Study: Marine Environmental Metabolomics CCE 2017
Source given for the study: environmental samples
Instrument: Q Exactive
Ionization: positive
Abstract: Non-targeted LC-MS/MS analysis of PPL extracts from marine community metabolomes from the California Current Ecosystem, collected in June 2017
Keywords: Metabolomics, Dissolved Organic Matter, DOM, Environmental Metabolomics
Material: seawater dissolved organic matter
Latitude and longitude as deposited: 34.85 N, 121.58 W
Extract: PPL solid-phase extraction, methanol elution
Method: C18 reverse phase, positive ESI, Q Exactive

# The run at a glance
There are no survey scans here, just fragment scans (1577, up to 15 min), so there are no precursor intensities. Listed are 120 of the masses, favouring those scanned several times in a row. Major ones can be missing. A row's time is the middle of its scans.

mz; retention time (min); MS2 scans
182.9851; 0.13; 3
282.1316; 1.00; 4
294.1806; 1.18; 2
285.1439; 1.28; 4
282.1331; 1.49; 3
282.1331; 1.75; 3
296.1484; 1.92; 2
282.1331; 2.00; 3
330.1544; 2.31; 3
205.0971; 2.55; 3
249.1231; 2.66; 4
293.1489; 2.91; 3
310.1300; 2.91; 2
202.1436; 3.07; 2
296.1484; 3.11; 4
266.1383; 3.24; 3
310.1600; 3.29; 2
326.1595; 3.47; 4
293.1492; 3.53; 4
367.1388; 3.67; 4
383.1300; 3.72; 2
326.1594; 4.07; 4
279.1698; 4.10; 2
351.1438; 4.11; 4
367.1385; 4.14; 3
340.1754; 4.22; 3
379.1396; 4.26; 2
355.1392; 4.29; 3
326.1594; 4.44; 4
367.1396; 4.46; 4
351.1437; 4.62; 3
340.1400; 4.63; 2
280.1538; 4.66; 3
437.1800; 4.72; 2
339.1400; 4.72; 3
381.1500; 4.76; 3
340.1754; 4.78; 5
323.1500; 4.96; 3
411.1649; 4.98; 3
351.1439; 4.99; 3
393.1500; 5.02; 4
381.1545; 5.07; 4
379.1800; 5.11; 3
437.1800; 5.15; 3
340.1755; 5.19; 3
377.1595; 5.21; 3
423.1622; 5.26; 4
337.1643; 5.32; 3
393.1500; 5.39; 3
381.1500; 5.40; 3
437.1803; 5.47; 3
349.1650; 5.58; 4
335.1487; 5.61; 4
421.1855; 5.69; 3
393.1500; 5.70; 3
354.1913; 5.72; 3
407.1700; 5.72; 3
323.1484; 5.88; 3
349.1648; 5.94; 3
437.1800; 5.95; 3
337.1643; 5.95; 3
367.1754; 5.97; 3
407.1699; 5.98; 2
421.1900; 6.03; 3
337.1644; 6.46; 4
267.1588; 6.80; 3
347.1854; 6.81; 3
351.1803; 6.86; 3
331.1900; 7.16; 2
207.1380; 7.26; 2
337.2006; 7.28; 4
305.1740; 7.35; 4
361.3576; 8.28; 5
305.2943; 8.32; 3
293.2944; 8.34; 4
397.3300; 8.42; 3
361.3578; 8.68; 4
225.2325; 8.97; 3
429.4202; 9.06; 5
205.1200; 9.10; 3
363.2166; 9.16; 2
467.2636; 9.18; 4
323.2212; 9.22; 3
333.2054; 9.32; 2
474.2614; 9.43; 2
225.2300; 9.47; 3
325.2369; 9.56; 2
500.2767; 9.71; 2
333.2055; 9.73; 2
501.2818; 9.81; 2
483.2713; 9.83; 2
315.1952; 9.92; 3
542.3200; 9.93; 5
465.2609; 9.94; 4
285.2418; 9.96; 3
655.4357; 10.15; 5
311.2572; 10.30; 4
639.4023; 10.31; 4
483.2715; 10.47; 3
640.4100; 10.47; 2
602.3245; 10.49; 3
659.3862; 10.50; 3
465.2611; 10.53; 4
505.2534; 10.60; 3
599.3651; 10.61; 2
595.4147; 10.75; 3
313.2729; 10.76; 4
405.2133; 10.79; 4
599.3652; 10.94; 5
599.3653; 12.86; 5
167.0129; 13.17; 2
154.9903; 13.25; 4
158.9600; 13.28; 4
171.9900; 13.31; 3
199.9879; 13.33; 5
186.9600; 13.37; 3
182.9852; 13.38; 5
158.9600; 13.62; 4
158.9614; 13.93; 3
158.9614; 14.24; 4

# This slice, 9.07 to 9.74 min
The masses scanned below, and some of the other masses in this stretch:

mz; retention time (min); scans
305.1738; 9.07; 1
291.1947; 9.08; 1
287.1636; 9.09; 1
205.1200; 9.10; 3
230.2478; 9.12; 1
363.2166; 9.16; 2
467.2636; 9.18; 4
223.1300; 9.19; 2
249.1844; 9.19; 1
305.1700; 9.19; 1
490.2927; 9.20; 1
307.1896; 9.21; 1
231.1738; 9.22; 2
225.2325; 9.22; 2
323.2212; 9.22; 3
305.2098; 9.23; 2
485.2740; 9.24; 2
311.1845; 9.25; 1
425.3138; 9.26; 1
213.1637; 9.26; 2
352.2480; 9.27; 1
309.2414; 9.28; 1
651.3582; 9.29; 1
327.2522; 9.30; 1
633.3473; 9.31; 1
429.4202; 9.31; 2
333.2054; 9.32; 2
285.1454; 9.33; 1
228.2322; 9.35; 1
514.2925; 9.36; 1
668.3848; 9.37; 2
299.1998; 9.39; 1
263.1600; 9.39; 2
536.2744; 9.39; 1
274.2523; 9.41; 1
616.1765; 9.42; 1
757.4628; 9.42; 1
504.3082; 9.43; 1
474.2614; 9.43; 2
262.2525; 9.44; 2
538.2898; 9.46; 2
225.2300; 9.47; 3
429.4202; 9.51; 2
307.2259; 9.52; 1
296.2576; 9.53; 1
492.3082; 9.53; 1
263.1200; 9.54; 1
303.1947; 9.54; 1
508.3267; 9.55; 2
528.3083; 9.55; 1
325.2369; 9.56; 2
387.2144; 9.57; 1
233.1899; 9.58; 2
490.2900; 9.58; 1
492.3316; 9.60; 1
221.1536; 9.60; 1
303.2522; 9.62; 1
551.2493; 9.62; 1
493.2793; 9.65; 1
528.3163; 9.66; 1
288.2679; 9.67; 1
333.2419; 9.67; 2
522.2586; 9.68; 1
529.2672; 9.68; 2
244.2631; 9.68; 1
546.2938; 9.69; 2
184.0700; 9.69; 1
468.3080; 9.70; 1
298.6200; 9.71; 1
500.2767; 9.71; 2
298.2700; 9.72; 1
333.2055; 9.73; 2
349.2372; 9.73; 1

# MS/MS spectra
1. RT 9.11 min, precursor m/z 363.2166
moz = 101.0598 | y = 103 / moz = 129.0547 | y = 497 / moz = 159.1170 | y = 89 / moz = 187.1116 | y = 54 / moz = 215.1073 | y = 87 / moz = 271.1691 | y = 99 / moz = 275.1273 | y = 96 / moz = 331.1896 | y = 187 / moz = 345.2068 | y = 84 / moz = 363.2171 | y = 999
Composition C21H31O5+; not identified further.
Assigned peaks: 363.2171 C21H31O5+ precursor; 345.2068 C21H29O4+ (H2O lost); 331.1896 C20H27O4+ (CH4O lost); 275.1273 C16H19O4+ (C5H12O lost); 271.1691 C18H23O2+ (C3H8O3 lost); 215.1073 C14H15O2+; 187.1116 C13H15O+; 159.1170 C12H15+; 129.0547 C6H9O3+; 101.0598 C5H9O2+

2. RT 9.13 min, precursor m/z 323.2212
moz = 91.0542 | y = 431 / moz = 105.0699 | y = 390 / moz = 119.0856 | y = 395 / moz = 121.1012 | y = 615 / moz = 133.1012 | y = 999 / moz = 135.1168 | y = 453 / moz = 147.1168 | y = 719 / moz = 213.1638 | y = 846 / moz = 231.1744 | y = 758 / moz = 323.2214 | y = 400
Composition C19H31O4+; not identified further.
Assigned peaks: 323.2214 C19H31O4+ precursor; 231.1744 C16H23O+ (C3H8O3 lost); 213.1638 C16H21+; 147.1168 C11H15+; 135.1168 C10H15+; 119.0856 C9H11+; 105.0699 C8H9+; 91.0542 C7H7+

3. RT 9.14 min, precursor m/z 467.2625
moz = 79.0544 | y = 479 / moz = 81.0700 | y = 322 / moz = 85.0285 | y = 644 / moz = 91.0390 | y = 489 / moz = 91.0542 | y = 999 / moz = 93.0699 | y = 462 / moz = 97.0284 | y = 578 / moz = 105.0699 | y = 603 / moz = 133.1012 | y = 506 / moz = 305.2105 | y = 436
Probably MGMG 16:4, C25H40O9, as [M+H-H2O]+.
Assigned peaks: 305.2105 C19H29O3+; 105.0699 C8H9+; 97.0284 C5H5O2+; 93.0699 C7H9+; 91.0542 C7H7+; 91.0390 C3H7O3+; 85.0285 C4H5O2+; 81.0700 C6H9+; 79.0544 C6H7+

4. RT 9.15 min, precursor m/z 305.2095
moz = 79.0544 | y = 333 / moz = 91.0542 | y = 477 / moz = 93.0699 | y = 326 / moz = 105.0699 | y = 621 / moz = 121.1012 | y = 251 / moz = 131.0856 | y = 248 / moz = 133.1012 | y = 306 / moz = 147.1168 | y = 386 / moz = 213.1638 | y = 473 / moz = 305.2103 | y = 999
A weak lead: MG 16:4, C19H30O4, [M+H-H2O]+.
Assigned peaks: 305.2103 C19H29O3+ precursor; 213.1638 C16H21+ (C3H8O3 lost); 147.1168 C11H15+; 131.0856 C10H11+; 105.0699 C8H9+; 93.0699 C7H9+; 91.0542 C7H7+; 79.0544 C6H7+

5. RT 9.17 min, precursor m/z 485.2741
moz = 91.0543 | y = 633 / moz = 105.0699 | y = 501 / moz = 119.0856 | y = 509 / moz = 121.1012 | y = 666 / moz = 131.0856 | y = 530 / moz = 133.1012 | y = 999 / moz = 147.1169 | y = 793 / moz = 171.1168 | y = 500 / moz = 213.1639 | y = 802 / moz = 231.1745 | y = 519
Elutes with scan 3, and the two masses fit one molecule, C25H40O9, as [M+H-H2O]+ there and [M+H]+ here. The ion is then C25H41O9+.
Assigned peaks: 231.1745 C16H23O+; 213.1639 C16H21+; 171.1168 C13H15+; 147.1169 C11H15+; 131.0856 C10H11+; 119.0856 C9H11+; 105.0699 C8H9+; 91.0543 C7H7+

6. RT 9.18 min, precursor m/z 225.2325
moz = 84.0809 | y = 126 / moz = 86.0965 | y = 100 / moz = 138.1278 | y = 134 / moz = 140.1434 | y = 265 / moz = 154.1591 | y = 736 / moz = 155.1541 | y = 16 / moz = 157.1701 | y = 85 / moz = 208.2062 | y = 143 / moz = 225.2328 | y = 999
Likely formula C14H28N2 ([M+H]+, ion C14H29N2+).
Assigned peaks: 225.2328 C14H29N2+ precursor; 208.2062 C14H26N+ (NH3 lost); 157.1701 C9H21N2+ (C5H8 lost); 154.1591 C10H20N+ (C4H9N lost); 140.1434 C9H18N+ (C5H11N lost); 138.1278 C9H16N+ (C5H13N lost); 86.0965 C5H12N+; 84.0809 C5H10N+

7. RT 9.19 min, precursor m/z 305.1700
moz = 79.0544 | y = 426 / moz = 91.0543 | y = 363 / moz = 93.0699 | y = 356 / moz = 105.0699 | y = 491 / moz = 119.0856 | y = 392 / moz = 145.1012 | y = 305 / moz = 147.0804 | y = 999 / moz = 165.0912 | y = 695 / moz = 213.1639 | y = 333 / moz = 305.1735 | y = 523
Small ions: 119.0856 C9H11+, 105.0699 C8H9+, 93.0699 C7H9+, 91.0543 C7H7+, 79.0544 C6H7+. Often a marker: 91.0543 (benzyl or tropylium); isomers are possible. Candidate ion formulas, none certain: C13H25N2O6+, score 0.23. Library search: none.

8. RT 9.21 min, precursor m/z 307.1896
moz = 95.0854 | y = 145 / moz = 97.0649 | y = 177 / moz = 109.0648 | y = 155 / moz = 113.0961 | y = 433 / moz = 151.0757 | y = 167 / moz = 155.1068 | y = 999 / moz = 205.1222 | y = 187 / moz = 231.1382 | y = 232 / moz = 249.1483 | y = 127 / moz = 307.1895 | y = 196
Composition C18H27O4+; not identified further.
Assigned peaks: 307.1895 C18H27O4+ precursor; 249.1483 C15H21O3+ (C3H6O lost); 231.1382 C15H19O2+ (C3H8O2 lost); 205.1222 C13H17O2+; 155.1068 C9H15O2+; 151.0757 C9H11O2+; 113.0961 C7H13O+; 109.0648 C7H9O+; 97.0649 C6H9O+; 95.0854 C7H11+

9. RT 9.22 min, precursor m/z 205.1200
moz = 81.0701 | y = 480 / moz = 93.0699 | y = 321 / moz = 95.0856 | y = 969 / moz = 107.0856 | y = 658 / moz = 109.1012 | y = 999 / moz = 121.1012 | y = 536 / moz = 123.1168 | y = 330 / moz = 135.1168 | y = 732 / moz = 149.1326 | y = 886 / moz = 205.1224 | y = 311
Composition C13H17O2+; not identified further.
Assigned peaks: 205.1224 C13H17O2+ precursor; 149.1326 C11H17+ (C2O2 lost); 135.1168 C10H15+ (C3H2O2 lost); 123.1168 C9H15+ (C4H2O2 lost); 109.1012 C8H13+ (C5H4O2 lost); 107.0856 C8H11+ (C5H6O2 lost); 95.0856 C7H11+; 93.0699 C7H9+; 81.0701 C6H9+

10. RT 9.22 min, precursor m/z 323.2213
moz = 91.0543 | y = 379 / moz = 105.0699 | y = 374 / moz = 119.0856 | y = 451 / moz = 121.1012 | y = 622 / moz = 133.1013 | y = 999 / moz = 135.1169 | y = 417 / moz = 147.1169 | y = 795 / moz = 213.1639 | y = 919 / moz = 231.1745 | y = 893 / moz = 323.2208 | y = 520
Elutes with scan 4, and the two masses fit one molecule, C19H30O4, as [M+H-H2O]+ there and [M+H]+ here. That would make the ion C19H31O4+.
Assigned peaks: 323.2208 C19H31O4+ precursor; 231.1745 C16H23O+ (C3H8O3 lost); 213.1639 C16H21+; 147.1169 C11H15+; 135.1169 C10H15+; 119.0856 C9H11+; 105.0699 C8H9+; 91.0543 C7H7+

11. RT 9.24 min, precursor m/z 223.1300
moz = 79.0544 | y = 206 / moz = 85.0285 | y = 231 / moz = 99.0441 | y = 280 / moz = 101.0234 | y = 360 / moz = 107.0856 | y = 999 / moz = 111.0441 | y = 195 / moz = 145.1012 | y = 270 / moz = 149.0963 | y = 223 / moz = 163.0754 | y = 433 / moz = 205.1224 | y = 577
Composition C13H19O3+; not identified further.
Assigned peaks: 205.1224 C13H17O2+ (H2O lost); 163.0754 C10H11O2+ (C3H8O lost); 149.0963 C10H13O+ (C3H6O2 lost); 111.0441 C6H7O2+; 107.0856 C8H11+; 101.0234 C4H5O3+; 99.0441 C5H7O2+; 85.0285 C4H5O2+; 79.0544 C6H7+

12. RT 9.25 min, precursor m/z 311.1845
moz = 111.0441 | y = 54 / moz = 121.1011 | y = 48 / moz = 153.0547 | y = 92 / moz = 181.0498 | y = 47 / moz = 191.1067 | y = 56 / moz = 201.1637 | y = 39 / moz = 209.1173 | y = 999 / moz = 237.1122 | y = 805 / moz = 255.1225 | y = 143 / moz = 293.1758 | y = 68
Likely formula C17H26O5 ([M+H]+, ion C17H27O5+).
Assigned peaks: 293.1758 C17H25O4+ (H2O lost); 255.1225 C13H19O5+ (C4H8 lost); 237.1122 C13H17O4+ (C4H10O lost); 209.1173 C12H17O3+; 191.1067 C12H15O2+; 181.0498 C9H9O4+; 153.0547 C8H9O3+; 111.0441 C6H7O2+

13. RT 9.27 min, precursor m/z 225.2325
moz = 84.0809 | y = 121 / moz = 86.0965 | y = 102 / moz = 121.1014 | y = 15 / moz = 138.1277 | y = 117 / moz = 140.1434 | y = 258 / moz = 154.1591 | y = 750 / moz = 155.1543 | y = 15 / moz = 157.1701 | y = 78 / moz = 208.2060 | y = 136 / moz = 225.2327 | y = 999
Likely formula C14H28N2 ([M+H]+, ion C14H29N2+).
Assigned peaks: 225.2327 C14H29N2+ precursor; 208.2060 C14H26N+ (NH3 lost); 157.1701 C9H21N2+ (C5H8 lost); 154.1591 C10H20N+ (C4H9N lost); 140.1434 C9H18N+ (C5H11N lost); 138.1277 C9H16N+ (C5H13N lost); 86.0965 C5H12N+; 84.0809 C5H10N+

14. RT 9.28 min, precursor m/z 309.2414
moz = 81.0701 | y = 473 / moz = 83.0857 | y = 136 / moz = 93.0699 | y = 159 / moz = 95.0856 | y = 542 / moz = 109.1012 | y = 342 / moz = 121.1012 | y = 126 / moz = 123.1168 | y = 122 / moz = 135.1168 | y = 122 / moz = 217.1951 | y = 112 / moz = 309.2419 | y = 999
A weak lead: MG 16:2, C19H34O4, [M+H-H2O]+.
Assigned peaks: 309.2419 C19H33O3+ precursor; 217.1951 C16H25+ (C3H8O3 lost); 135.1168 C10H15+; 123.1168 C9H15+; 109.1012 C8H13+; 95.0856 C7H11+; 93.0699 C7H9+; 83.0857 C6H11+; 81.0701 C6H9+

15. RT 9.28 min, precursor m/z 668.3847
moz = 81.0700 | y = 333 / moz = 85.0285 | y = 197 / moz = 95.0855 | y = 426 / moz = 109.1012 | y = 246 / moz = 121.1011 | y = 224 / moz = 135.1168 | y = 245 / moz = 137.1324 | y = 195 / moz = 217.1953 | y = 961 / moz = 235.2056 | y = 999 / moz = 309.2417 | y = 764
Ion formula probably C31H58NO14+.
Assigned peaks: 309.2417 C19H33O3+; 235.2056 C16H27O+; 217.1953 C16H25+; 137.1324 C10H17+; 135.1168 C10H15+; 109.1012 C8H13+; 95.0855 C7H11+; 85.0285 C4H5O2+; 81.0700 C6H9+

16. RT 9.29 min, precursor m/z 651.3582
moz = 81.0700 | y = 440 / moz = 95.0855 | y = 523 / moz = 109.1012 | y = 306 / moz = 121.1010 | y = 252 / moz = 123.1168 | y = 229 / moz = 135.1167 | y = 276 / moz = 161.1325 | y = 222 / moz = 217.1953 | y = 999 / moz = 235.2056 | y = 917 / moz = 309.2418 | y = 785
Ion formula probably C31H55O14+.
Assigned peaks: 309.2418 C19H33O3+; 235.2056 C16H27O+; 217.1953 C16H25+; 161.1325 C12H17+; 135.1167 C10H15+; 123.1168 C9H15+; 109.1012 C8H13+; 95.0855 C7H11+; 81.0700 C6H9+

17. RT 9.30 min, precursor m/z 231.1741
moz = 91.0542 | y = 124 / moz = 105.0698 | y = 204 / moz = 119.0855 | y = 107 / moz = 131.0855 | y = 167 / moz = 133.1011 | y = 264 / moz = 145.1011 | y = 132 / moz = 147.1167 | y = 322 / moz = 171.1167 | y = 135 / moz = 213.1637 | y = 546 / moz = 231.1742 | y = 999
Composition C16H23O+; not identified further.
Assigned peaks: 231.1742 C16H23O+ precursor; 213.1637 C16H21+ (H2O lost); 171.1167 C13H15+ (C3H8O lost); 147.1167 C11H15+ (C5H8O lost); 131.0855 C10H11+; 119.0855 C9H11+; 105.0698 C8H9+; 91.0542 C7H7+

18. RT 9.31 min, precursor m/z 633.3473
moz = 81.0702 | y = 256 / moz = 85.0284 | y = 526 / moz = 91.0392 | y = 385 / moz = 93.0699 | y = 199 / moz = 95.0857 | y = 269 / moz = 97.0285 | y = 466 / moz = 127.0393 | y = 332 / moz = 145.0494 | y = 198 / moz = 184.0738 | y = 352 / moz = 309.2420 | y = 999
Neutral losses: C12H20O10 to 309.2420. Small ions: 145.0494 C6H9O4+, 127.0393 C6H7O3+, 97.0285 C5H5O2+, 95.0857 C7H11+, 93.0699 C7H9+, 91.0392 C3H7O3+, 85.0284 C4H5O2+, 81.0702 C6H9+. No formula scored well. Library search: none.

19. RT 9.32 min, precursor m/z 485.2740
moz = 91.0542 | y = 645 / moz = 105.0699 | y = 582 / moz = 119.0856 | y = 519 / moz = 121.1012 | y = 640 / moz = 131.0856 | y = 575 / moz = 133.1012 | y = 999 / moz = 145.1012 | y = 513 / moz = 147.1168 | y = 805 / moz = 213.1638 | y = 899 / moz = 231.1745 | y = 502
Elutes with scan 3, and the two masses fit one molecule, C25H40O9, as [M+H-H2O]+ there and [M+H]+ here. A weak lead: MGMG 16:4, C25H40O9, [M+H]+.
Assigned peaks: 231.1745 C16H23O+; 213.1638 C16H21+; 147.1168 C11H15+; 131.0856 C10H11+; 119.0856 C9H11+; 105.0699 C8H9+; 91.0542 C7H7+

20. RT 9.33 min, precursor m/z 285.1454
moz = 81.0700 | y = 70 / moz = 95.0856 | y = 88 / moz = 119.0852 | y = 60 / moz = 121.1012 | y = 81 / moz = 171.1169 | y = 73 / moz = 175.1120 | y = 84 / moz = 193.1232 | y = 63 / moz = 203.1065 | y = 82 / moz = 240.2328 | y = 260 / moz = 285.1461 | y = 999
Ion formula probably C16H22NaO3+. Another ion of the same compound would help confirm this.
Assigned peaks: 285.1461 C16H22NaO3+ precursor; 203.1065 C13H15O2+ (C3H7NaO lost); 193.1232 C12H17O2+ (C4H5NaO lost); 175.1120 C12H15O+; 171.1169 C13H15+; 119.0852 C9H11+; 95.0856 C7H11+; 81.0700 C6H9+

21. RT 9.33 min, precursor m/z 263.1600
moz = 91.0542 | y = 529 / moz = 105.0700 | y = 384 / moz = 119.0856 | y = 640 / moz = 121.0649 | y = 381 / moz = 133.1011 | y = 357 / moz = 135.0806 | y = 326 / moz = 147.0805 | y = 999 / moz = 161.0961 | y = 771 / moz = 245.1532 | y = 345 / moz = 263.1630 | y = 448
C11H23N2O5+ fits the precursor's mass; [M+H]+ of C11H22N2O5. Structure not assigned.
Assigned peaks: 263.1630 C11H23N2O5+ precursor; 147.0805 C10H11O+; 135.0806 C9H11O+; 121.0649 C8H9O+; 119.0856 C9H11+; 105.0700 C8H9+; 91.0542 C7H7+

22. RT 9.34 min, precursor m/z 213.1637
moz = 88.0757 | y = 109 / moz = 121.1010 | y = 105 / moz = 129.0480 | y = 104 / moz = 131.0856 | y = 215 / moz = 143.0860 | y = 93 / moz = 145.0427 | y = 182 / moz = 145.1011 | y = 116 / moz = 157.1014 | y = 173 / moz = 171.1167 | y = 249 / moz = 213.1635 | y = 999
Composition C16H21+; not identified further.
Assigned peaks: 213.1635 C16H21+ precursor; 171.1167 C13H15+ (C3H6 lost); 143.0860 C11H11+ (C5H10 lost); 131.0856 C10H11+ (C6H10 lost)

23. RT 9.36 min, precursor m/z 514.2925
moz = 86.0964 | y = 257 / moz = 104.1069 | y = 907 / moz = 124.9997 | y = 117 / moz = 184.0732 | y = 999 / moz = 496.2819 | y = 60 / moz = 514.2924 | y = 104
Lipid: LPC 18:5 (C26H44NO7P, [M+H]+). The chain is known only by its carbons and double bonds.
Assigned peaks: 514.2924 C26H45NO7P+ precursor; 496.2819 C26H43NO6P+ (H2O lost); 184.0732 C5H15NO4P+; 124.9997 C2H6O4P+; 104.1069 C5H14NO+; 86.0964 C5H12N+

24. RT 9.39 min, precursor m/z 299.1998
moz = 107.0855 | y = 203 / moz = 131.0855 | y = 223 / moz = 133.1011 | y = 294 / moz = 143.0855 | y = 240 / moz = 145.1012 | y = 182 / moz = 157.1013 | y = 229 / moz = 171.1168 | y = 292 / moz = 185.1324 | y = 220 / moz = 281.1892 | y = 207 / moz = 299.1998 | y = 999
Composition C20H27O2+; not identified further.
Assigned peaks: 299.1998 C20H27O2+ precursor; 281.1892 C20H25O+ (H2O lost); 185.1324 C14H17+; 171.1168 C13H15+; 143.0855 C11H11+; 131.0855 C10H11+; 107.0855 C8H11+

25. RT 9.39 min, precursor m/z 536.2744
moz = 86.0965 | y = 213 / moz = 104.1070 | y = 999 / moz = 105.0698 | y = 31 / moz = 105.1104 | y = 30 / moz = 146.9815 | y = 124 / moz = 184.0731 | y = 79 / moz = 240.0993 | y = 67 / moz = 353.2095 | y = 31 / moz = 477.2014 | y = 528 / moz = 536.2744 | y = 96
Elutes with scan 23, and the two masses fit one molecule, C26H44NO7P, as [M+H]+ there and [M+Na]+ here. A weak lead: LPC 18:5, C26H44NO7P, [M+Na]+.
Assigned peaks: 536.2744 C26H44NNaO7P+ precursor; 477.2014 C23H35NaO7P+ (C3H9N lost); 146.9815 C2H5NaO4P+; 104.1070 C5H14NO+; 86.0965 C5H12N+

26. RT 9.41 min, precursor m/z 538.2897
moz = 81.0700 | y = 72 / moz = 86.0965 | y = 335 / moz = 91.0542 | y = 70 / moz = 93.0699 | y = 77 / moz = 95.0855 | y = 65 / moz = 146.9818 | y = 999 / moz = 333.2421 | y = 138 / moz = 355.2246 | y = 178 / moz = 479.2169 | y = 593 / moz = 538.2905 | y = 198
Likely formula C26H46NO7P ([M+Na]+, ion C26H46NNaO7P+).
Assigned peaks: 538.2905 C26H46NNaO7P+ precursor; 479.2169 C23H37NaO7P+ (C3H9N lost); 333.2421 C21H33O3+; 146.9818 C2H5NaO4P+; 95.0855 C7H11+; 93.0699 C7H9+; 91.0542 C7H7+; 86.0965 C5H12N+; 81.0700 C6H9+

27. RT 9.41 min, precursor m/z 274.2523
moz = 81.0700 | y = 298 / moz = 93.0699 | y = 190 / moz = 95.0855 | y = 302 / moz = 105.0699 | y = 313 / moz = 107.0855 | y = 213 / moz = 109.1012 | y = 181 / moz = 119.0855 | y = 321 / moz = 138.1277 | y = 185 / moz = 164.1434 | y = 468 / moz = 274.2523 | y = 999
Likely formula C19H31N ([M+H]+, ion C19H32N+).
Assigned peaks: 274.2523 C19H32N+ precursor; 164.1434 C11H18N+; 138.1277 C9H16N+; 119.0855 C9H11+; 109.1012 C8H13+; 107.0855 C8H11+; 105.0699 C8H9+; 95.0855 C7H11+; 93.0699 C7H9+; 81.0700 C6H9+

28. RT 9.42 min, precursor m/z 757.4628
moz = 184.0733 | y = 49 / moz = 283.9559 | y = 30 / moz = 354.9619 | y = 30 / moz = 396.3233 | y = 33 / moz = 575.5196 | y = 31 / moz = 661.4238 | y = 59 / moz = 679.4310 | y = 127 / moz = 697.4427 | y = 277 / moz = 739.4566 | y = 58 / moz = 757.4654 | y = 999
Ion formula probably C42H65N2O10+.
Assigned peaks: 757.4654 C42H65N2O10+ precursor; 697.4427 C40H61N2O8+ (C2H4O2 lost); 679.4310 C40H59N2O7+ (C2H6O3 lost)
Structure candidates for C42H64N2O10 [M+H]+, most likely first: CNCCNCC1(O)C2OC(=O)C=C2C2C(CC3(O)C2(C)CCC2C3(O)CC3CC(C(C)C4CCCC4)CCC4C(O)CCC2(C=O)C34OC(C)=O)C1O (in silico) (0.05); CNCCNCC1(O)C2OC(=O)C=C2C2C(CC3(OC(C)=O)C2(C)CCC2C3(O)CC3CC(C(C)C4CCCC4)CCC4C(O)CCC2(C=O)C34O)C1O (in silico) (0.03); CNCCNCC1(O)C2OC(=O)C=C2C2C(CC3(O)C2(C)CCC2C3(O)CC3CC(C(C)C4CCCC4)CCC4C(OC(C)=O)CCC2(C=O)C34O)C1O (in silico) (0.03); something else (0.89)

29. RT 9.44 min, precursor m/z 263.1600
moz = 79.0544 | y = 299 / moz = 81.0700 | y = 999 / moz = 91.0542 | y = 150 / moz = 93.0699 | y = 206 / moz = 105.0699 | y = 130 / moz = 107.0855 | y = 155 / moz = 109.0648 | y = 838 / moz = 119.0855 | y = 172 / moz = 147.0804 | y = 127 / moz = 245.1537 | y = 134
Small ions: 109.0648 C7H9O+, 107.0855 C8H11+, 93.0699 C7H9+, 81.0700 C6H9+, 79.0544 C6H7+. No formula scored well. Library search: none.

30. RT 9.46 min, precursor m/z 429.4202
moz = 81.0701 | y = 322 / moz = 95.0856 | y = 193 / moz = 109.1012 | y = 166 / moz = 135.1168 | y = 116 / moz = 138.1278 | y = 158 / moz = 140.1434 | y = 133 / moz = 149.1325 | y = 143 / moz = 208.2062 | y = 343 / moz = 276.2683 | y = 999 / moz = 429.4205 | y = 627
[M+H]+ of C29H52N2; a weak lead is CC(C)=CCNCCCCN(CC=C(C)C)CC1C(C)=CCC2C(C)(C)CCCC12C or something close to it.
Assigned peaks: 429.4205 C29H53N2+ precursor; 276.2683 C19H34N+; 208.2062 C14H26N+; 149.1325 C11H17+; 140.1434 C9H18N+; 138.1278 C9H16N+; 135.1168 C10H15+; 109.1012 C8H13+; 95.0856 C7H11+; 81.0701 C6H9+
Structure candidates for C29H52N2 [M+H]+, most likely first: CC(C)=CCNCCCCN(CC=C(C)C)CC1C(C)=CCC2C(C)(C)CCCC12C (0.19); CC(C)=CCCC(C)=CCCC(C)=CCNCCCCNCC=C(C)CCC=C(C)C (in silico) (0.10); something else (0.71)

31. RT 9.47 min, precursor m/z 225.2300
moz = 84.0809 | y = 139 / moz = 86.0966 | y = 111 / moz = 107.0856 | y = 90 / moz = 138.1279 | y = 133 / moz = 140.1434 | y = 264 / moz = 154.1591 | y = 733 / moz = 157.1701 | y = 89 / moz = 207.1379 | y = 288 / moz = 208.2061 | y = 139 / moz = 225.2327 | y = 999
Likely formula C14H28N2 ([M+H]+, ion C14H29N2+).
Assigned peaks: 225.2327 C14H29N2+ precursor; 208.2061 C14H26N+ (NH3 lost); 157.1701 C9H21N2+ (C5H8 lost); 154.1591 C10H20N+ (C4H9N lost); 140.1434 C9H18N+ (C5H11N lost); 138.1279 C9H16N+ (C5H13N lost); 107.0856 C8H11+; 86.0966 C5H12N+; 84.0809 C5H10N+

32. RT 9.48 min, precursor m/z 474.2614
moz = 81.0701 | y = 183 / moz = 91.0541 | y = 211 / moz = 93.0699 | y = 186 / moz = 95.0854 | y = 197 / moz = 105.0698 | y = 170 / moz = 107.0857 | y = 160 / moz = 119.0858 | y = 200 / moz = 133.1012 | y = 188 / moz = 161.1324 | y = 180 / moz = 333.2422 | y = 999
[M+H]+ of LPE 18:4, C23H40NO7P (rule-based lipid annotation). Double-bond position and branching are not determined.
Assigned peaks: 333.2422 C21H33O3+; 161.1324 C12H17+; 119.0858 C9H11+; 107.0857 C8H11+; 105.0698 C8H9+; 95.0854 C7H11+; 93.0699 C7H9+; 91.0541 C7H7+; 81.0701 C6H9+

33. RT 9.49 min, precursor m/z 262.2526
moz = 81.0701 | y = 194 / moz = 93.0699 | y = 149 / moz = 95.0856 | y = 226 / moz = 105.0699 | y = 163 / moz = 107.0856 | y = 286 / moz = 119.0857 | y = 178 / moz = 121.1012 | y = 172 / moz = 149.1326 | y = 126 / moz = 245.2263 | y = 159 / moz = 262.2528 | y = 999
Composition C18H32N+; not identified further.
Assigned peaks: 262.2528 C18H32N+ precursor; 245.2263 C18H29+ (NH3 lost); 149.1326 C11H17+; 119.0857 C9H11+; 107.0856 C8H11+; 105.0699 C8H9+; 95.0856 C7H11+; 93.0699 C7H9+; 81.0701 C6H9+

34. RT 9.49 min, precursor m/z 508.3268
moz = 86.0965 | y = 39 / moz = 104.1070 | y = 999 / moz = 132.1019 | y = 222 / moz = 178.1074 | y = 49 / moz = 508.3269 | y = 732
[M+H]+ of C28H45NO7; probably CCC=CCC=CCC=CCC=CCC=CCC(=O)OCC(O)COC(OCC[N+](C)(C)C)C(=O)[O-] or a near isomer.
Assigned peaks: 508.3269 C28H46NO7+ precursor; 178.1074 C7H16NO4+; 132.1019 C6H14NO2+; 104.1070 C5H14NO+

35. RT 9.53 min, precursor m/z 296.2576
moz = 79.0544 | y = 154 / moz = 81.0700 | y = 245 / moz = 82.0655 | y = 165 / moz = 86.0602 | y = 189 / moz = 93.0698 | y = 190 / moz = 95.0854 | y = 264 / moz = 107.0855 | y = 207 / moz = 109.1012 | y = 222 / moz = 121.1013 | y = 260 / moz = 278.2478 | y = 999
A weak lead: SPB 18:3;O2, C18H33NO2, [M+H]+.
Assigned peaks: 278.2478 C18H32NO+ (H2O lost); 109.1012 C8H13+; 107.0855 C8H11+; 95.0854 C7H11+; 93.0698 C7H9+; 86.0602 C4H8NO+; 82.0655 C5H8N+; 81.0700 C6H9+; 79.0544 C6H7+

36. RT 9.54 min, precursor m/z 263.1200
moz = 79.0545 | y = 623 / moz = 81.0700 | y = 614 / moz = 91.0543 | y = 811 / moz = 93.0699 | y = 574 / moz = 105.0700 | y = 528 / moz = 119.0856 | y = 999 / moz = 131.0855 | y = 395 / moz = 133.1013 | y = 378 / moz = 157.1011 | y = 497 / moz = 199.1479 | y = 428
Small ions: 131.0855 C10H11+, 119.0856 C9H11+, 105.0700 C8H9+, 93.0699 C7H9+, 91.0543 C7H7+, 81.0700 C6H9+, 79.0545 C6H7+. Often a marker: 91.0543 (benzyl or tropylium); isomers are possible. Candidate ion formulas, none certain: C16H20ClO+, score 0.15. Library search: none.

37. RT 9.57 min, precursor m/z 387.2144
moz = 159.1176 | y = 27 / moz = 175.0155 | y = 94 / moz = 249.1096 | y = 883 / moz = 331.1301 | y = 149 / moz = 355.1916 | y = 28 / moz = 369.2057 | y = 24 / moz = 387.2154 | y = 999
Ion formula probably C21H32NaO5+.
Assigned peaks: 387.2154 C21H32NaO5+ precursor; 249.1096 C12H18NaO4+

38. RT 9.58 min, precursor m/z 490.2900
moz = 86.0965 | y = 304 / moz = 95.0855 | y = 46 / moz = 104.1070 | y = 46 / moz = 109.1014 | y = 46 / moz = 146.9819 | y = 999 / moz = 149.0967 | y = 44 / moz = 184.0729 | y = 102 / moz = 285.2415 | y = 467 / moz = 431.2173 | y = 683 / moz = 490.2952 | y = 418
A weak lead: LPC 14:0, C22H46NO7P, [M+Na]+.
Assigned peaks: 490.2952 C22H46NNaO7P+ precursor; 431.2173 C19H37NaO7P+ (C3H9N lost); 285.2415 C17H33O3+; 149.0967 C10H13O+; 146.9819 C2H5NaO4P+; 109.1014 C8H13+; 104.1070 C5H14NO+; 95.0855 C7H11+; 86.0965 C5H12N+

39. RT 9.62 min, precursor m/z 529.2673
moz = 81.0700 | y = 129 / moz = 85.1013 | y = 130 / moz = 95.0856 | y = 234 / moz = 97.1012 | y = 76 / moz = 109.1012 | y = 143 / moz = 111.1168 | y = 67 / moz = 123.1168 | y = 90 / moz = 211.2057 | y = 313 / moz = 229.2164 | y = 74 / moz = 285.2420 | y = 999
Probably SQMG 14:0, C23H44O11S, as [M+H]+.
Assigned peaks: 285.2420 C17H33O3+; 229.2164 C14H29O2+; 211.2057 C14H27O+; 123.1168 C9H15+; 111.1168 C8H15+; 109.1012 C8H13+; 97.1012 C7H13+; 95.0856 C7H11+; 85.1013 C6H13+; 81.0700 C6H9+

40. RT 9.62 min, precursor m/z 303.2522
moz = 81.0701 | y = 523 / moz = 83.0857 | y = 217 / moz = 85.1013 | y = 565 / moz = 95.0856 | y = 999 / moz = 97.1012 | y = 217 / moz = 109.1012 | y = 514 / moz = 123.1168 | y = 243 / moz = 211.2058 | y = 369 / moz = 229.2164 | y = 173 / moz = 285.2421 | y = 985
A weak lead: MG 14:0, C17H34O4, [M+H]+.
Assigned peaks: 285.2421 C17H33O3+ (H2O lost); 229.2164 C14H29O2+ (C3H6O2 lost); 211.2058 C14H27O+ (C3H8O3 lost); 123.1168 C9H15+; 109.1012 C8H13+; 97.1012 C7H13+; 95.0856 C7H11+; 85.1013 C6H13+; 83.0857 C6H11+; 81.0701 C6H9+

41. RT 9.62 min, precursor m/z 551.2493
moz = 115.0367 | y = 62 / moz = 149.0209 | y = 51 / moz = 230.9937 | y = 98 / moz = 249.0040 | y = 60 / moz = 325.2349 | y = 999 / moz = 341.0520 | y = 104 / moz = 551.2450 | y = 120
Comes out with scan 39, and the two masses fit one molecule, C23H44O11S, as [M+H]+ there and [M+Na]+ here. Probably SQMG 14:0, C23H44O11S, as [M+Na]+.
Assigned peaks: 551.2450 C23H44NaO11S+ precursor; 341.0520 C9H18NaO10S+; 325.2349 C17H34NaO4+; 230.9937 C6H8NaO6S+; 115.0367 C3H8NaO3+

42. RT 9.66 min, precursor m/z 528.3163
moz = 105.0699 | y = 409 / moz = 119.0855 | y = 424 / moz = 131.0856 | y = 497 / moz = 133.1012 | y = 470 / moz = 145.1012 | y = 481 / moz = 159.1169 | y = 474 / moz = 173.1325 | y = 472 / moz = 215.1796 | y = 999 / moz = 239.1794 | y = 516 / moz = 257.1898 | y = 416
Ion formula probably C27H46NO9+.
Assigned peaks: 257.1898 C18H25O+; 239.1794 C18H23+; 215.1796 C16H23+; 173.1325 C13H17+; 159.1169 C12H15+; 131.0856 C10H11+; 119.0855 C9H11+; 105.0699 C8H9+

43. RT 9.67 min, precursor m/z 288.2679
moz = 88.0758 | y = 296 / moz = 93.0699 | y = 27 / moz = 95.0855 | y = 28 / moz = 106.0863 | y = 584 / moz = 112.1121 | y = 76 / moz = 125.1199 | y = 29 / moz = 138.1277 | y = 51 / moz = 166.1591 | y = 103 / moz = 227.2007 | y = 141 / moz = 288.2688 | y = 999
Small ions: 166.1591 C11H20N+, 138.1277 C9H16N+, 112.1121 C7H14N+, 88.0758 C4H10NO+. No formula scored well. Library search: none.

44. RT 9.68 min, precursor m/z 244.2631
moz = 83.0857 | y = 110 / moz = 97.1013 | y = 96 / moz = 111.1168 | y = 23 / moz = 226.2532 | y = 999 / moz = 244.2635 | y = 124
A weak lead: SPB 15:0;O, C15H33NO, [M+H]+.
Assigned peaks: 244.2635 C15H34NO+ precursor; 226.2532 C15H32N+ (H2O lost); 97.1013 C7H13+; 83.0857 C6H11+

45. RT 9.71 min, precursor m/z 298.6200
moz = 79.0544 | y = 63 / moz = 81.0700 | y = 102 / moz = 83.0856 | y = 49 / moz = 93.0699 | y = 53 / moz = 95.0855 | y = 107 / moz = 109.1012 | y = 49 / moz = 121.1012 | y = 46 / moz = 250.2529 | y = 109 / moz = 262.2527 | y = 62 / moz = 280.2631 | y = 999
Small ions: 95.0855 C7H11+, 93.0699 C7H9+, 81.0700 C6H9+, 79.0544 C6H7+. No formula scored well. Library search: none.

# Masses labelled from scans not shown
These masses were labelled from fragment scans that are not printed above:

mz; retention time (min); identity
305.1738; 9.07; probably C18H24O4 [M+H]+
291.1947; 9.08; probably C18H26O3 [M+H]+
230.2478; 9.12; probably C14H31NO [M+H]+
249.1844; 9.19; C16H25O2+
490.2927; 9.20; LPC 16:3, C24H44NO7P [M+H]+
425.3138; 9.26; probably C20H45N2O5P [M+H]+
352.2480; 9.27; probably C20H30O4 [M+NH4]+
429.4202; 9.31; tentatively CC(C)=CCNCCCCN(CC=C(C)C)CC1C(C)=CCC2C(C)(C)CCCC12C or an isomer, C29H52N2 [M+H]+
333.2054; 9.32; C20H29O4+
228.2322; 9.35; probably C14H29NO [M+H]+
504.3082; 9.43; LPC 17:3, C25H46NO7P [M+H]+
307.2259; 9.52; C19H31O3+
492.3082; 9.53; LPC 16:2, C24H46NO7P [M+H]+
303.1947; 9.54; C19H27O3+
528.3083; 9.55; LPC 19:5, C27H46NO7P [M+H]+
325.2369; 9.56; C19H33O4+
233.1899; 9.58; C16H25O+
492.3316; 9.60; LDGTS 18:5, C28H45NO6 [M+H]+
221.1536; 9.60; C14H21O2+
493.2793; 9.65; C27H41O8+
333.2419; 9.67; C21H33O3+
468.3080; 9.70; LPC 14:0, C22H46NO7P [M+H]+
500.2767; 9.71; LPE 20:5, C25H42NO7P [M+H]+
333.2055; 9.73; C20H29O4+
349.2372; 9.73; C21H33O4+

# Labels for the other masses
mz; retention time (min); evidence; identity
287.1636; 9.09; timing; probably [M+H-H2O]+ of the molecule that gives 305.1738 (C18H24O4)
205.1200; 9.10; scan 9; C13H17O2+
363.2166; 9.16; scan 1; C21H31O5+
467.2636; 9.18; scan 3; likely MGMG 16:4, C25H40O9 [M+H-H2O]+
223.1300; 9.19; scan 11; C13H19O3+
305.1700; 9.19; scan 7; unknown
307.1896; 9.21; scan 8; C18H27O4+
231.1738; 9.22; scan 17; C16H23O+
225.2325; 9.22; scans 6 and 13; probably C14H28N2 [M+H]+
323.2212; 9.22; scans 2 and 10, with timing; probably [M+H]+ of the molecule that gives 305.2098 (tentatively MG 16:4)
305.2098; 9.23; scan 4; tentatively MG 16:4, C19H30O4 [M+H-H2O]+
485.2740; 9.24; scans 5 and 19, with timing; probably [M+H]+ of the molecule that gives 467.2636 (likely MGMG 16:4)
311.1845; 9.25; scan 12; probably C17H26O5 [M+H]+
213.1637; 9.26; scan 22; C16H21+
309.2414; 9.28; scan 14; tentatively MG 16:2, C19H34O4 [M+H-H2O]+
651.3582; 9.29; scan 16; tentatively C31H55O14+
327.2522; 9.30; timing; probably [M+H]+ of the molecule that gives 309.2414 (tentatively MG 16:2)
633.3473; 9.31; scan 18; unknown
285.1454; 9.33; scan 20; tentatively C16H22NaO3+
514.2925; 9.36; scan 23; LPC 18:5, C26H44NO7P [M+H]+
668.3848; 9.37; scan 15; tentatively C31H58NO14+
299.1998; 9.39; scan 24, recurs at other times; C20H27O2+ (perhaps background, or a peak's tail)
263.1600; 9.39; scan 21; probably C11H22N2O5 [M+H]+
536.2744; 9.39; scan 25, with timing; probably [M+Na]+ of the molecule that gives 514.2925 (LPC 18:5)
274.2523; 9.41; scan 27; probably C19H31N [M+H]+
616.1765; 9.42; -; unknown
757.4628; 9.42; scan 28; tentatively C42H65N2O10+
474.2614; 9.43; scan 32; LPE 18:4, C23H40NO7P [M+H]+
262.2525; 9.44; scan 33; C18H32N+
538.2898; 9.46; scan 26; probably C26H46NO7P [M+Na]+
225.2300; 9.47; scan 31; probably C14H28N2 [M+H]+
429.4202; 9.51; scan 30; tentatively CC(C)=CCNCCCCN(CC=C(C)C)CC1C(C)=CCC2C(C)(C)CCCC12C or an isomer, C29H52N2 [M+H]+
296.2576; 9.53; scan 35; tentatively SPB 18:3;O2, C18H33NO2 [M+H]+
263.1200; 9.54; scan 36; unknown
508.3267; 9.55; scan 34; likely CCC=CCC=CCC=CCC=CCC=CCC(=O)OCC(O)COC(OCC[N+](C)(C)C)C(=O)[O-] or an isomer, C28H45NO7 [M+H]+
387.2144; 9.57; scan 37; tentatively C21H32NaO5+
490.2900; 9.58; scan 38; tentatively LPC 14:0, C22H46NO7P [M+Na]+
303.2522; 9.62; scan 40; tentatively MG 14:0, C17H34O4 [M+H]+
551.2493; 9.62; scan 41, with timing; probably [M+Na]+ of the molecule that gives 529.2672 (likely SQMG 14:0)
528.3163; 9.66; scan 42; tentatively C27H46NO9+
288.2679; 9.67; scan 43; unknown
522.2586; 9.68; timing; probably [M+Na]+ of the molecule that gives 500.2767 (LPE 20:5)
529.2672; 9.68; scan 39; likely SQMG 14:0, C23H44O11S [M+H]+
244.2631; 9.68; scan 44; tentatively SPB 15:0;O, C15H33NO [M+H]+
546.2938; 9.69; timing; probably [M+NH4]+ of the molecule that gives 529.2672 (likely SQMG 14:0)
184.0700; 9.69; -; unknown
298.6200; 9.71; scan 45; unknown
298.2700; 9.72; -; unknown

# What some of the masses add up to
- At 9.07 min, 2 masses probably come from one molecule, C18H24O4: 305.1738 [M+H]+ and 287.1636 [M+H-H2O]+.
- At 9.18 min, 2 masses probably come from one molecule, likely MGMG 16:4 (C25H40O9): 467.2636 [M+H-H2O]+ and 485.2740 [M+H]+.
- At 9.23 min, 2 masses probably come from one molecule, tentatively MG 16:4 (C19H30O4): 305.2098 [M+H-H2O]+ and 323.2212 [M+H]+.
- At 9.28 min, 2 masses probably come from one molecule, tentatively MG 16:2 (C19H34O4): 309.2414 [M+H-H2O]+ and 327.2522 [M+H]+.
- At 9.36 min, 2 masses probably come from one molecule, LPC 18:5 (C26H44NO7P): 514.2925 [M+H]+ and 536.2744 [M+Na]+.
- At 9.68 min, 3 masses probably come from one molecule, likely SQMG 14:0 (C23H44O11S): 529.2672 [M+H]+, 551.2493 [M+Na]+ and 546.2938 [M+NH4]+.
- At 9.71 min, 2 masses probably come from one molecule, LPE 20:5 (C25H42NO7P): 500.2767 [M+H]+ and 522.2586 [M+Na]+.